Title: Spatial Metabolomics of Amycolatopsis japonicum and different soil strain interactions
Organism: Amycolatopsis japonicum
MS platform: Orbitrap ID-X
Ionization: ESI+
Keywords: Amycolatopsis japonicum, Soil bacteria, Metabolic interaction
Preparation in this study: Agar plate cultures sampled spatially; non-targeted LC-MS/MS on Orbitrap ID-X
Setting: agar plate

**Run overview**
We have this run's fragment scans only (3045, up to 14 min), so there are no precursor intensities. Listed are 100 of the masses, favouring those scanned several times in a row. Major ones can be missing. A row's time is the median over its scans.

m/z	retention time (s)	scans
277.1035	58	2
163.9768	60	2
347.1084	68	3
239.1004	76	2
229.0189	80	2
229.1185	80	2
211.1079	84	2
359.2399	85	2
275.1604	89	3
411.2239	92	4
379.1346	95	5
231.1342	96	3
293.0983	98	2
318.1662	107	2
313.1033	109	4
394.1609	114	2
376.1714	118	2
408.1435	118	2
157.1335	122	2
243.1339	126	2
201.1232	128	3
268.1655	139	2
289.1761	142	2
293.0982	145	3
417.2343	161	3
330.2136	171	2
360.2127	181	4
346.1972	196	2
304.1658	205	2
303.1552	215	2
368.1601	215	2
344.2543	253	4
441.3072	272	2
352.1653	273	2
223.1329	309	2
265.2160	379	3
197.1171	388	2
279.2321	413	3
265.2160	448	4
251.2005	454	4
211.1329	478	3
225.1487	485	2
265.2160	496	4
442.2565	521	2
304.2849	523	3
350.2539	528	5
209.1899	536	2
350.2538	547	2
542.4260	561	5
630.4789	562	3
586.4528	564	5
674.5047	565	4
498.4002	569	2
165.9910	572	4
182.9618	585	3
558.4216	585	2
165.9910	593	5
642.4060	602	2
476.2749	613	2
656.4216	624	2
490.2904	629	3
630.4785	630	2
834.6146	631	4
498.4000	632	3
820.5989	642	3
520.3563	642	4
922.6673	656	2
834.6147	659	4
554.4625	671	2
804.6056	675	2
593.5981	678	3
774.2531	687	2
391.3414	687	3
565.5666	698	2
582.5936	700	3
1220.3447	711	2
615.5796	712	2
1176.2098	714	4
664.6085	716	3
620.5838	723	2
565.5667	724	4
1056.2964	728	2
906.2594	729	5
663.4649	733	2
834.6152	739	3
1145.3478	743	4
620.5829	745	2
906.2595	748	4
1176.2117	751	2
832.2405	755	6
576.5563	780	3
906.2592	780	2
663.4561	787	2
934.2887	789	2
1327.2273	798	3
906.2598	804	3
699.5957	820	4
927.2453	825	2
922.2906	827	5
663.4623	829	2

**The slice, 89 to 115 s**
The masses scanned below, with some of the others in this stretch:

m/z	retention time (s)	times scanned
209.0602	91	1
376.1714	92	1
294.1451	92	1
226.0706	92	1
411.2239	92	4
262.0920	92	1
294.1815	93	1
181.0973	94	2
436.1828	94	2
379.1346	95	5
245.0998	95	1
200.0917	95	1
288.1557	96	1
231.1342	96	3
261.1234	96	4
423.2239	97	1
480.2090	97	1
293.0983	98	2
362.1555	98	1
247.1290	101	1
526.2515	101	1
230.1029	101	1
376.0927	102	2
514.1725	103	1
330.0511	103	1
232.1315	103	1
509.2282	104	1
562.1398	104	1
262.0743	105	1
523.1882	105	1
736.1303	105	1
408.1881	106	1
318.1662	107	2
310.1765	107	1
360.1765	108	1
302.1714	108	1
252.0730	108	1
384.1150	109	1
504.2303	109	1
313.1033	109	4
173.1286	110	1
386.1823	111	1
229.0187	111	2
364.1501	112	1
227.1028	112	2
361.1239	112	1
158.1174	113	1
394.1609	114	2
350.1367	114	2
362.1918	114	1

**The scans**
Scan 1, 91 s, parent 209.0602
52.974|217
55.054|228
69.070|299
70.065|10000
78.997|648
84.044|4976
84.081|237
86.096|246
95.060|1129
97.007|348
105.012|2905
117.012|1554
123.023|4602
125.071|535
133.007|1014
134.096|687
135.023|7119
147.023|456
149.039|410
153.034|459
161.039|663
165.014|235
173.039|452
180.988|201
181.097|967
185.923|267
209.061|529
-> Small ions: 134.096 C9H12N+, 95.060 C5H7N2+, 84.044 C4H6NO+, 70.065 C4H8N+. Possible markers: 84.044 (glutamate or glutamine fragment), 70.065 (proline immonium). Formula: undetermined. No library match.

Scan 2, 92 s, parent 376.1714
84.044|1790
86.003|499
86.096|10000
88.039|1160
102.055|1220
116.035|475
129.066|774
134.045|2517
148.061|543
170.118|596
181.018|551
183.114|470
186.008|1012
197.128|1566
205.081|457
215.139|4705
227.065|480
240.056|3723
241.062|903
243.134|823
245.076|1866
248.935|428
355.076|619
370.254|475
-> Ion C15H26N3O8+, likely [M+H]+ of C15H25N3O8; structure open. Confidence 0.99.
Structure candidates for C15H25N3O8 [M+H]+, most likely first: 0.43 Leu-Glu-Asp, CC(C)CC(N)C(=O)NC(CCC(=O)O)C(=O)NC(CC(=O)O)C(=O)O; 0.03 Ile-Glu-Asp, CCC(C)C(N)C(=O)NC(CCC(=O)O)C(=O)NC(CC(=O)O)C(=O)O; 0.54 other
Fragment ions: 84.044 C4H6NO+; 86.096 C5H12N+; 88.039 C3H6NO2+; 102.055 C4H8NO2+; 116.035 C4H6NO3+; 129.066 C5H9N2O2+; 134.045 C4H8NO4+; 148.061 C5H10NO4+; 170.118 C9H16NO2+; 197.128 C10H17N2O2+; 205.081 C7H13N2O5+; 215.139 C10H19N2O3+; 227.065 C9H11N2O5+; 243.134 C11H19N2O4+; 245.076 C9H13N2O6+

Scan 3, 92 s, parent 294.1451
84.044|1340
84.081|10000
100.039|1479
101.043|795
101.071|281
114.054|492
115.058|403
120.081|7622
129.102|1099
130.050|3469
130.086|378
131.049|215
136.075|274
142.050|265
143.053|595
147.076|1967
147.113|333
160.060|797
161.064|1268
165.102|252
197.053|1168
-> [M+H]+ of C14H19N3O4: Phe-Gln, NC(=O)CCC(NC(=O)C(N)Cc1ccccc1)C(=O)O, or an isomer much like it. Confidence 0.91.
Fragment ions: 84.044 C4H6NO+; 84.081 C5H10N+; 100.039 C4H6NO2+; 114.054 C5H8NO2+; 120.081 C8H10N+; 129.102 C6H13N2O+; 130.050 C5H8NO3+; 147.076 C5H11N2O3+; 160.060 C6H10NO4+

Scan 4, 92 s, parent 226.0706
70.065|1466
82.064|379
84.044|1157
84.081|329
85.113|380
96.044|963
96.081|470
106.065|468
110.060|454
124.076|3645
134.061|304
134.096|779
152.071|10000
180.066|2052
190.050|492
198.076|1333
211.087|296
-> Ion formula C10H12NO5+; adduct and structure open. Confidence 1.00.
Fragment ions: 70.065 C4H8N+; 84.044 C4H6NO+; 96.044 C5H6NO+; 96.081 C6H10N+; 106.065 C7H8N+; 110.060 C6H8NO+; 124.076 C7H10NO+; 152.071 C8H10NO2+ loss of C2H2O3; 180.066 C9H10NO3+ loss of CH2O2; 190.050 C10H8NO3+ loss of 2 H2O; 198.076 C9H12NO4+ loss of CO

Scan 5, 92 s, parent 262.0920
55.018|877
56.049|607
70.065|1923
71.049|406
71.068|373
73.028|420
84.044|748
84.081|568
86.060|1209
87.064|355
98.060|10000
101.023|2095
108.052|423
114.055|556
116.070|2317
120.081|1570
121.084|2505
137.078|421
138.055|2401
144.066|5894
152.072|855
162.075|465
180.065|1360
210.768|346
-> Ion formula C10H16NO7+; adduct and structure open. Confidence 1.00. Likely class: Carboxylic acids and derivatives.
Fragment ions: 55.018 C3H3O+; 56.049 C3H6N+; 70.065 C4H8N+; 71.049 C4H7O+; 73.028 C3H5O2+; 84.044 C4H6NO+; 84.081 C5H10N+; 86.060 C4H8NO+; 98.060 C5H8NO+; 101.023 C4H5O3+; 114.055 C5H8NO2+; 116.070 C5H10NO2+; 120.081 C8H10N+; 138.055 C7H8NO2+; 144.066 C6H10NO3+; 162.075 C6H12NO4+; 180.065 C9H10NO3+

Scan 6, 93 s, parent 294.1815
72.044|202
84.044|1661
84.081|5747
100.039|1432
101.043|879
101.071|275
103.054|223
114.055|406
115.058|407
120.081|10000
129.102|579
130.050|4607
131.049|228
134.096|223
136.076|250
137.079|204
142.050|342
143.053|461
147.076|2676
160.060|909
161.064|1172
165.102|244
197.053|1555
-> Ion C15H24N3O3+, likely [M+H]+ of C15H23N3O3; structure open. Confidence 0.91. Likely class: Carboxylic acids and derivatives.
Structure candidates for C15H23N3O3 [M+H]+, most likely first: 0.39 phenylalanyllysine, NCCCCC(NC(=O)C(N)Cc1ccccc1)C(=O)O; 0.25 Lysylphenylalanine, NCCCCC(N)C(=O)NC(Cc1ccccc1)C(=O)O; 0.03 NC(CCCCNC(=O)C(N)Cc1ccccc1)C(=O)O; 0.33 other
Fragment ions: 84.044 C4H6NO+; 84.081 C5H10N+; 100.039 C4H6NO2+; 114.055 C5H8NO2+; 120.081 C8H10N+; 129.102 C6H13N2O+; 130.050 C5H8NO3+; 147.076 C5H11N2O3+

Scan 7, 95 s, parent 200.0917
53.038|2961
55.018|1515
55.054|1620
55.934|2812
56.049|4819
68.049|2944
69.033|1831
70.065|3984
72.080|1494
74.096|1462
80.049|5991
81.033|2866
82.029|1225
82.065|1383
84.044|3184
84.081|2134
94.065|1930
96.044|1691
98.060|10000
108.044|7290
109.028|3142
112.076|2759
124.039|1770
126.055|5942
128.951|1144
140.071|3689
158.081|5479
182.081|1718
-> Ion formula C9H14NO4+; adduct and structure open. Confidence 1.00.
Fragment ions: 53.038 C4H5+; 55.018 C3H3O+; 55.054 C4H7+; 56.049 C3H6N+; 68.049 C4H6N+; 69.033 C4H5O+; 70.065 C4H8N+; 72.080 C4H10N+; 80.049 C5H6N+; 81.033 C5H5O+; 82.029 C4H4NO+; 82.065 C5H8N+; 84.044 C4H6NO+; 84.081 C5H10N+; 94.065 C6H8N+; 96.044 C5H6NO+; 98.060 C5H8NO+; 108.044 C6H6NO+ loss of C3H8O3; 109.028 C6H5O2+ loss of C3H9NO2; 112.076 C6H10NO+ loss of C3H4O3; 124.039 C6H6NO2+ loss of C3H8O2; 126.055 C6H8NO2+ loss of C3H6O2; 140.071 C7H10NO2+ loss of C2H4O2; 158.081 C7H12NO3+ loss of C2H2O; 182.081 C9H12NO3+ loss of H2O

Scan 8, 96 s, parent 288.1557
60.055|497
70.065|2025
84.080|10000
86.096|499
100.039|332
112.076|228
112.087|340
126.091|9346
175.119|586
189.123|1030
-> Ion C12H22N3O5+, likely [M+H]+ of C12H21N3O5; structure open. Confidence 0.99.
Structure candidates for C12H21N3O5 [M+H]+, most likely first: 0.18 CC(=O)NCCCCC(NC(=O)CNC(C)=O)C(=O)O (in silico); 0.82 other
Fragment ions: 70.065 C4H8N+; 84.080 C5H10N+; 86.096 C5H12N+; 126.091 C7H12NO+; 189.123 C8H17N2O3+ loss of C4H5NO2

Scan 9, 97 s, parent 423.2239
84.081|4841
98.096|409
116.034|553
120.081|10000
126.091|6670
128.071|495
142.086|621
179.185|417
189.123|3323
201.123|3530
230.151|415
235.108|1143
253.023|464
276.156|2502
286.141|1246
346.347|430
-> Ion C20H31N4O6+, likely [M+H]+ of C20H30N4O6; structure open. Confidence 0.99.
Structure candidates for C20H30N4O6 [M+H]+, most likely first: 0.20 CC(=O)NCCCCC(NC(=O)C(CO)NC(=O)C(N)Cc1ccccc1)C(=O)O (in silico); 0.80 other
Fragment ions: 84.081 C5H10N+; 98.096 C6H12N+; 116.034 C4H6NO3+; 120.081 C8H10N+; 126.091 C7H12NO+; 128.071 C6H10NO2+; 142.086 C7H12NO2+; 189.123 C8H17N2O3+; 201.123 C9H17N2O3+; 235.108 C12H15N2O3+

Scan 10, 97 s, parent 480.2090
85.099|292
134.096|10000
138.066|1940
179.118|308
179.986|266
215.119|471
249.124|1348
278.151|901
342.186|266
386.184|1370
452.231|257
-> Tentative composition C21H30N5O8+. This ion alone may not settle the call. Confidence 0.55.
Fragment ions: 134.096 C9H12N+; 138.066 C6H8N3O+; 249.124 C13H17N2O3+

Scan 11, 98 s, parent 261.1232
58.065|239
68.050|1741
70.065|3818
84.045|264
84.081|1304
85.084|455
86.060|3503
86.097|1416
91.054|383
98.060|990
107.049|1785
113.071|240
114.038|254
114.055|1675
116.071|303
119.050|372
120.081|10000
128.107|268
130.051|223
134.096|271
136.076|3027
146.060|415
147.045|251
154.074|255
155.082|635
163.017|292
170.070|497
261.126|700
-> Ion C14H17N2O3+, likely [M+H]+ of C14H16N2O3; structure open. Confidence 0.92.
Fragment ions: 68.050 C4H6N+; 70.065 C4H8N+; 84.081 C5H10N+; 86.060 C4H8NO+; 86.097 C5H12N+; 98.060 C5H8NO+; 107.049 C7H7O+; 114.055 C5H8NO2+; 120.081 C8H10N+; 146.060 C9H8NO+; 261.126 precursor

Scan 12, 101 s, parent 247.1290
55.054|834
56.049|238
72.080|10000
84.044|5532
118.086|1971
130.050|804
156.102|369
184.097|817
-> Likely gamma-glutamylvaline, CC(C)C(NC(=O)CCC(N)C(=O)O)C(=O)O (C10H18N2O5, [M+H]+). Confidence 0.71. Likely class: Carboxylic acids and derivatives.
Structure candidates for C10H18N2O5 [M+H]+, most likely first: 0.71 gamma-glutamylvaline, CC(C)C(NC(=O)CCC(N)C(=O)O)C(=O)O; 0.04 2-amino-5-[[(1S)-1-carboxybutyl]amino]-5-oxopentanoic acid, CCCC(NC(=O)CCC(N)C(=O)O)C(=O)O; 0.25 other
Fragment ions: 55.054 C4H7+; 72.080 C4H10N+ valine immonium; 84.044 C4H6NO+; 118.086 C5H12NO2+; 130.050 C5H8NO3+; 184.097 C9H14NO3+ loss of CH5NO2

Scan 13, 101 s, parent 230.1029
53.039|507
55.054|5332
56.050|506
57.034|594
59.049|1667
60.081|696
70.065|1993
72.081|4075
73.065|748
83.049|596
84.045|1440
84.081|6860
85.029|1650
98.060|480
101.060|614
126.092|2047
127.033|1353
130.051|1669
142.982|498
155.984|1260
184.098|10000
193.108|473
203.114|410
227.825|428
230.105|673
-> Ion C10H16NO5+, likely [M+H]+ of C10H15NO5; structure open. Confidence 0.75. Likely class: Carboxylic acids and derivatives.
Structure candidates for C10H15NO5 [M+H]+, most likely first: 0.16 CC(C)C(C(=O)O)N1C(=O)CCC1C(=O)O (in silico); 0.05 CC(C)C(C(=O)O)N1CC(C(=O)O)CC1=O; 0.79 other
Fragment ions: 53.039 C4H5+; 55.054 C4H7+; 56.050 C3H6N+; 57.034 C3H5O+; 59.049 C3H7O+; 60.081 C3H10N+; 70.065 C4H8N+; 72.081 C4H10N+; 73.065 C4H9O+; 83.049 C5H7O+; 84.045 C4H6NO+; 84.081 C5H10N+; 85.029 C4H5O2+; 98.060 C5H8NO+; 101.060 C5H9O2+; 126.092 C7H12NO+

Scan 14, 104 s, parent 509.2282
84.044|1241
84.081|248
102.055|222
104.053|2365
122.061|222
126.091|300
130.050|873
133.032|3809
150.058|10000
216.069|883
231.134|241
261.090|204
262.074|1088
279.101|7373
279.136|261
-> Small ions: 130.050 C5H8NO3+, 84.044 C4H6NO+. Formula: undetermined. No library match.

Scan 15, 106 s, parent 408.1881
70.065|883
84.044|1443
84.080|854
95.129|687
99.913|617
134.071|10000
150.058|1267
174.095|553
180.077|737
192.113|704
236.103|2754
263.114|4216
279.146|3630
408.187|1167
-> Mass differences fit C5H7NO3 to 279.146. Small ions: 134.071 C7H8N3+, 84.080 C5H10N+, 84.044 C4H6NO+, 70.065 C4H8N+. Formula candidates: C18H26N5O6+, score 0.18. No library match.

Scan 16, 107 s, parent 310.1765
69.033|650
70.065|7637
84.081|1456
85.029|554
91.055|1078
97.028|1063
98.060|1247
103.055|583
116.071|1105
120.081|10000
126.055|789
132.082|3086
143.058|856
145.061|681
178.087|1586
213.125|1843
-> Tentatively Pro-Pro-Pro, O=C(O)C1CCCN1C(=O)C1CCCN1C(=O)C1CCCN1 or a related isomer (C15H23N3O4, [M+H]+). Confidence 0.64.
Fragment ions: 69.033 C4H5O+; 70.065 C4H8N+; 84.081 C5H10N+; 85.029 C4H5O2+; 91.055 C7H7+; 97.028 C5H5O2+; 98.060 C5H8NO+; 103.055 C8H7+; 116.071 C5H10NO2+; 120.081 C8H10N+; 126.055 C6H8NO2+; 145.061 C5H9N2O3+; 213.125 C13H15N3+•

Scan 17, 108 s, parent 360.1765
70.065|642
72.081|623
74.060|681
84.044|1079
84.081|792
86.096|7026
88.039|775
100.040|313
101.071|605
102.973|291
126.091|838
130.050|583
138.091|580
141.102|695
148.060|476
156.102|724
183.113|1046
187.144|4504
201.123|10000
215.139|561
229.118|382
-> Ion C15H26N3O7+, likely [M+H]+ of C15H25N3O7; structure open. A better scan would help confirm this. Confidence 0.93.
Structure candidates for C15H25N3O7 [M+H]+, most likely first: 0.15 CC(=O)NCCCCC(NC(=O)CCC(NC(C)=O)C(=O)O)C(=O)O (in silico); 0.85 other
Fragment ions: 70.065 C4H8N+; 72.081 C4H10N+; 74.060 C3H8NO+; 84.044 C4H6NO+; 84.081 C5H10N+; 86.096 C5H12N+; 88.039 C3H6NO2+; 101.071 C4H9N2O+; 126.091 C7H12NO+; 130.050 C5H8NO3+; 138.091 C8H12NO+; 141.102 C7H13N2O+; 148.060 C5H10NO4+; 156.102 C8H14NO2+; 183.113 C9H15N2O2+; 187.144 C9H19N2O2+; 201.123 C9H17N2O3+; 215.139 C10H19N2O3+

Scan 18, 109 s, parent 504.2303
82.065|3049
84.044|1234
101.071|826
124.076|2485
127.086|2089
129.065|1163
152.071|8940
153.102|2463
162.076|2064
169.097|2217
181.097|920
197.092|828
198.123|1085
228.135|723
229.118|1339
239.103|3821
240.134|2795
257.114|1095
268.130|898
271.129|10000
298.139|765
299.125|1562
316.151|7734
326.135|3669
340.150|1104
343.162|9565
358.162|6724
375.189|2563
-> Small ions: 169.097 C8H13N2O2+, 153.102 C8H13N2O+, 152.071 C8H10NO2+, 129.065 C5H9N2O2+, 127.086 C6H11N2O+, 124.076 C7H10NO+, 101.071 C4H9N2O+, 84.044 C4H6NO+, 82.065 C5H8N+. Formula: undetermined. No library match.

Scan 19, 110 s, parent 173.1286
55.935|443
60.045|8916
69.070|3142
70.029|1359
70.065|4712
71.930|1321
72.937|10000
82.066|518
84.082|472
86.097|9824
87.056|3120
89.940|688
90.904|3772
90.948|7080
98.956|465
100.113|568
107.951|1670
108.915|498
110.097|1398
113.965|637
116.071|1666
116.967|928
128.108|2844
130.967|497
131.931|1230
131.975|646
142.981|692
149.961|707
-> Ion formula C8H17N2O2+; adduct and structure open. May be an in-source fragment. Confidence 0.99.
Fragment ions: 60.045 C2H6NO+; 69.070 C5H9+; 70.029 C3H4NO+; 70.065 C4H8N+; 82.066 C5H8N+ loss of C3H9NO2; 86.097 C5H12N+ loss of C3H5NO2; 87.056 C3H7N2O+ loss of C5H10O; 100.113 C6H14N+ loss of C2H3NO2; 116.071 C5H10NO2+ loss of C3H7N

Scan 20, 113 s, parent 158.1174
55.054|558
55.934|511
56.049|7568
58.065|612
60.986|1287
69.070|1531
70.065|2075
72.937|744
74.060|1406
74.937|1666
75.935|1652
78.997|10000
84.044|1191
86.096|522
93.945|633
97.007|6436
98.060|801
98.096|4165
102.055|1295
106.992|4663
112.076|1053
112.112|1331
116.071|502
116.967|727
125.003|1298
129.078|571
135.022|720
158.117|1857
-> Ion formula C8H16NO2+; adduct and structure open.

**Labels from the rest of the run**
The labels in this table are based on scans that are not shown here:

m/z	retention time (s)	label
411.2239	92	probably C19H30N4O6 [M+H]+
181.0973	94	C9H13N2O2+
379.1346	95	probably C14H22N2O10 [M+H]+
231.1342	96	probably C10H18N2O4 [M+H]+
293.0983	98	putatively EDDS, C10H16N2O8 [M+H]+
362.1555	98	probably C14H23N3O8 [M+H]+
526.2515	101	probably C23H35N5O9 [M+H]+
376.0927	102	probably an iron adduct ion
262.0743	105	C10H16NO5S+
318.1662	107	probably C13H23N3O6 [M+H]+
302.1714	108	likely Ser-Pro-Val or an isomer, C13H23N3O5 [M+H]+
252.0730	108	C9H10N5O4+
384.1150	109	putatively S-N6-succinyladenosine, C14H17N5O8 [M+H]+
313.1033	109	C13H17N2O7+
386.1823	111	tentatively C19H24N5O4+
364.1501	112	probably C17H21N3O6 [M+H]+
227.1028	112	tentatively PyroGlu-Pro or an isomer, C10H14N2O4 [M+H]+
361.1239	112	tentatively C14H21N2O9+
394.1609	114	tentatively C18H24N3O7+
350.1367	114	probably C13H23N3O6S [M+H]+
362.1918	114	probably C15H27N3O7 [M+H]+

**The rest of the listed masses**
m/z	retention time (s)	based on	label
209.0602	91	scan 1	unknown
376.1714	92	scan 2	probably C15H25N3O8 [M+H]+
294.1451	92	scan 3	Phe-Gln or an isomer, C14H19N3O4 [M+H]+
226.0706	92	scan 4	C10H12NO5+
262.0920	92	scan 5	C10H16NO7+
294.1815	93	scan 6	probably C15H23N3O3 [M+H]+
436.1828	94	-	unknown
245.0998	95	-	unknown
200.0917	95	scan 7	C9H14NO4+
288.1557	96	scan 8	probably C12H21N3O5 [M+H]+
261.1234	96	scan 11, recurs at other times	probably C14H16N2O3 [M+H]+ (perhaps background, or a peak's tail)
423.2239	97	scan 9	probably C20H30N4O6 [M+H]+
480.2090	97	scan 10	tentatively C21H30N5O8+
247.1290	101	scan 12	likely gamma-glutamylvaline, C10H18N2O5 [M+H]+
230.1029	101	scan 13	probably C10H15NO5 [M+H]+
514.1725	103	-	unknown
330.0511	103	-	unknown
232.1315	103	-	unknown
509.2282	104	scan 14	unknown
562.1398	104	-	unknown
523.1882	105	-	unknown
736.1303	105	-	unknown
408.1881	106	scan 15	unknown
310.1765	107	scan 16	tentatively Pro-Pro-Pro or an isomer, C15H23N3O4 [M+H]+
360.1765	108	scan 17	probably C15H25N3O7 [M+H]+
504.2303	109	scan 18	unknown
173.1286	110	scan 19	C8H17N2O2+
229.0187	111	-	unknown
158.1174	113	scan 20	probably C8H16NO2+